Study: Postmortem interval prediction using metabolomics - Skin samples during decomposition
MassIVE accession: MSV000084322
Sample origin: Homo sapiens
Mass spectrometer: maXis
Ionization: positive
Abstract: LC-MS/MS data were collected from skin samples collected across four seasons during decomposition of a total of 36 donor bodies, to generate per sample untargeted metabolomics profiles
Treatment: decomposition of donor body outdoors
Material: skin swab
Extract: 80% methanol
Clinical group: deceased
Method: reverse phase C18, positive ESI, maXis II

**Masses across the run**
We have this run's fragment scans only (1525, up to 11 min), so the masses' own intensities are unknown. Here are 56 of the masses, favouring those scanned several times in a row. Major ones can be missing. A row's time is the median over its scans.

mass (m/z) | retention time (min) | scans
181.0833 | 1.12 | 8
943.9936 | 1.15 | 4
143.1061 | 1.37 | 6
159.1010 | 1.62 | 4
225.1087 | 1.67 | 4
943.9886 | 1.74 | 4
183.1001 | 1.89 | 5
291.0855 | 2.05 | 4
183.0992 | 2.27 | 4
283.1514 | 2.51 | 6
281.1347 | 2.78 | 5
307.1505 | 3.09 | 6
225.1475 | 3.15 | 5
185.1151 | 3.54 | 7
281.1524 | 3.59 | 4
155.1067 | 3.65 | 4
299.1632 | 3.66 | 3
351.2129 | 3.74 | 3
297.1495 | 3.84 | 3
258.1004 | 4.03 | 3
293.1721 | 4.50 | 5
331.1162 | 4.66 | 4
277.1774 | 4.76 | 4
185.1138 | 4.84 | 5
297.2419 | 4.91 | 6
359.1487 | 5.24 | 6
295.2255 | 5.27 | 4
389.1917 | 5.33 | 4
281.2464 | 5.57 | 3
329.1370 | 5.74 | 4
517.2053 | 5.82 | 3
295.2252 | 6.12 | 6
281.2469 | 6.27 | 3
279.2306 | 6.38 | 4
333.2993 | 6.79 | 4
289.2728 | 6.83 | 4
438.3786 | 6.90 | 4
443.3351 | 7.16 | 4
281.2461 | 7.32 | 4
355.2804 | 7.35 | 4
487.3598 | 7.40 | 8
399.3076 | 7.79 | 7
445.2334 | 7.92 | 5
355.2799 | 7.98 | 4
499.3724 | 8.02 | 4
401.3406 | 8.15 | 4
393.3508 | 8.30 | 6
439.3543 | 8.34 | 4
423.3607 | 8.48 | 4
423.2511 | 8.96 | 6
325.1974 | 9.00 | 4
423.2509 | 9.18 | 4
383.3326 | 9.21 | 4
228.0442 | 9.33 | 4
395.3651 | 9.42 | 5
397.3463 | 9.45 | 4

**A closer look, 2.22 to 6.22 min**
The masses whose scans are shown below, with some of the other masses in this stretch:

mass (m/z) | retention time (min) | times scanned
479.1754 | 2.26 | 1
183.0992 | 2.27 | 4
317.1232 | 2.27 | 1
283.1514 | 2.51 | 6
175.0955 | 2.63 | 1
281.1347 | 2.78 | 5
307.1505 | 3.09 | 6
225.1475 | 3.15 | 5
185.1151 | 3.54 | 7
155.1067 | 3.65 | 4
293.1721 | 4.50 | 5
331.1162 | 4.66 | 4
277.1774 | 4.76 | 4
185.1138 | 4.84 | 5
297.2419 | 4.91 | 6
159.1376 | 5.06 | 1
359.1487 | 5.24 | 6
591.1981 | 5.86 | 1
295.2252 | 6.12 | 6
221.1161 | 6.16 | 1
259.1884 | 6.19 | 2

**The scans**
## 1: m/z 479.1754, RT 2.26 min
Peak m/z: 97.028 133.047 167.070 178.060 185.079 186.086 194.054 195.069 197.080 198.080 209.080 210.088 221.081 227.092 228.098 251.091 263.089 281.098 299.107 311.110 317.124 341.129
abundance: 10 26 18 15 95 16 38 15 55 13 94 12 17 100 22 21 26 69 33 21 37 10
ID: Fragments: 227.092 C11H15O5+, 185.079 C9H13O4+. Tentative: Kelampayoside A (C20H30O13, [M+H]+), COc1cc(OC2OC(COC3OCC(O)(CO)C3O)C(O)C(O)C2O)cc(OC)c1OC, or a close isomer. Ambiguous: 2-[(3,4,5-trihydroxyoxan-2-yl)oxymethyl]-6-(3,4,5-trimethoxyphenoxy)oxane-3,4,5-triol (COc1cc(OC2OC(COC3OCC(O)C(O)C3O)C(O)C(O)C2O)cc(OC)c1OC) fits too.

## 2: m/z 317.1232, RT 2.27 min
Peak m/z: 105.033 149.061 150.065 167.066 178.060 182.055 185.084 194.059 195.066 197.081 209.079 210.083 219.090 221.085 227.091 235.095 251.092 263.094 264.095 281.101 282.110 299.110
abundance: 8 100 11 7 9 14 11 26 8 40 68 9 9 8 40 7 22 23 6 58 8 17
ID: Assigned product ions: 281.101 C14H17O6+, 263.094 C14H15O5+, 251.092 C13H15O5+, 227.091 C11H15O5+, 197.081 C10H13O4+, 149.061 C9H9O2+. Composition C14H21O8+; not identified further. Possibly formed in the source. Confidence 0.98.

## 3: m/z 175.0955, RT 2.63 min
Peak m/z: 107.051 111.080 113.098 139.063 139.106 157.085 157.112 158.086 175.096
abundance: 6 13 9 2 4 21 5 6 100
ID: Assigned ions: 157.085 C8H13O3+, 113.098 C7H13O+, 111.080 C7H11O+, 107.051 C7H7O+. Ion C8H15O4+, likely [M+H]+ of C8H14O4; structure open. Confidence 0.96.
Chance of each structure for C8H14O4 [M+H]+: Suberic acid, O=C(O)CCCCCCC(=O)O 0.19; something else 0.81

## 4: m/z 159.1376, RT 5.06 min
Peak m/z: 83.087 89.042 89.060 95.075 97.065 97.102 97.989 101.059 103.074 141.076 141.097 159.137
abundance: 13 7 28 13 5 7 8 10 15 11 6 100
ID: Peaks explained: 103.074 C5H11O2+, 101.059 C5H9O2+, 97.102 C7H13+, 83.087 C6H11+. Ion C9H19O2+, likely [M+H]+ of C9H18O2; structure open. Confidence 0.97.
Chance of each structure for C9H18O2 [M+H]+: Perlargonic acid, CCCCCCCCC(=O)O 0.45; Methyl n-octanoate, CCCCCCCC(=O)OC 0.11; 7-methyloctanoic acid, CC(C)CCCCCC(=O)O 0.04; something else 0.40

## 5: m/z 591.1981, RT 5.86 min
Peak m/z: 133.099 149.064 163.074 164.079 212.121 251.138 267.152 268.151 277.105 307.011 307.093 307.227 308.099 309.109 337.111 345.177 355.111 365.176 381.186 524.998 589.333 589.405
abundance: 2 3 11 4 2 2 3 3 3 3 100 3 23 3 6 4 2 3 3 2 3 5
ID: Fragment formulas: 337.111 C20H17O5+, 307.093 C17H16NaO4+. Composition C34H32NaO8+; not identified further. Confidence 0.99. Class: Benzene and substituted derivatives.

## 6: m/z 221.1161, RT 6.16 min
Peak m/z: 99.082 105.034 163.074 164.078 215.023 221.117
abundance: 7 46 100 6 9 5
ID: Peaks explained: 163.074 C10H11O2+, 105.034 C7H5O+, 99.082 C6H11O+. Composition C13H17O3+; not identified further. Confidence 0.99.

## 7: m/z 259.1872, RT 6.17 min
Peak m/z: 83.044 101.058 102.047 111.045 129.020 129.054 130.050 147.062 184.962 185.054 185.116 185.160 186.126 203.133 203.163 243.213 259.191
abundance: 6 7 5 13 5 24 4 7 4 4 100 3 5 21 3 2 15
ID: Peaks explained: 185.116 C10H17O3+, 129.054 C6H9O3+. Ion C14H27O4+, likely [M+H]+ of C14H26O4; structure open. Confidence 0.99.

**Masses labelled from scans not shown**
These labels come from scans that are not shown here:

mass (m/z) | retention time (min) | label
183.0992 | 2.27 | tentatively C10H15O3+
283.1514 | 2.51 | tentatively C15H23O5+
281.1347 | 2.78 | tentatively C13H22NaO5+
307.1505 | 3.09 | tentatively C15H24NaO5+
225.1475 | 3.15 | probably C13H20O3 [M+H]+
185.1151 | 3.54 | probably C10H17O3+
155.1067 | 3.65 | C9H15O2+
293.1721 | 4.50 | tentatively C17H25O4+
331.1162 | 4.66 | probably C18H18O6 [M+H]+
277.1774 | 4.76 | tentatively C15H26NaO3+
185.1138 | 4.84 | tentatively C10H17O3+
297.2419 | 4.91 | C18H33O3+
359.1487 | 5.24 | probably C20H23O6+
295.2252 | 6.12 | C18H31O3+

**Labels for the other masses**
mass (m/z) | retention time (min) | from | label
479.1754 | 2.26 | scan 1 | tentatively Kelampayoside A or an isomer, C20H30O13 [M+H]+
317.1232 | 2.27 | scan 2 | C14H21O8+
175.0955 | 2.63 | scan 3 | probably C8H14O4 [M+H]+
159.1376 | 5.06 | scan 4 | probably C9H18O2 [M+H]+
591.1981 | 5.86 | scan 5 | C34H32NaO8+
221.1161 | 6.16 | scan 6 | C13H17O3+
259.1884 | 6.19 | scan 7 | probably C14H26O4 [M+H]+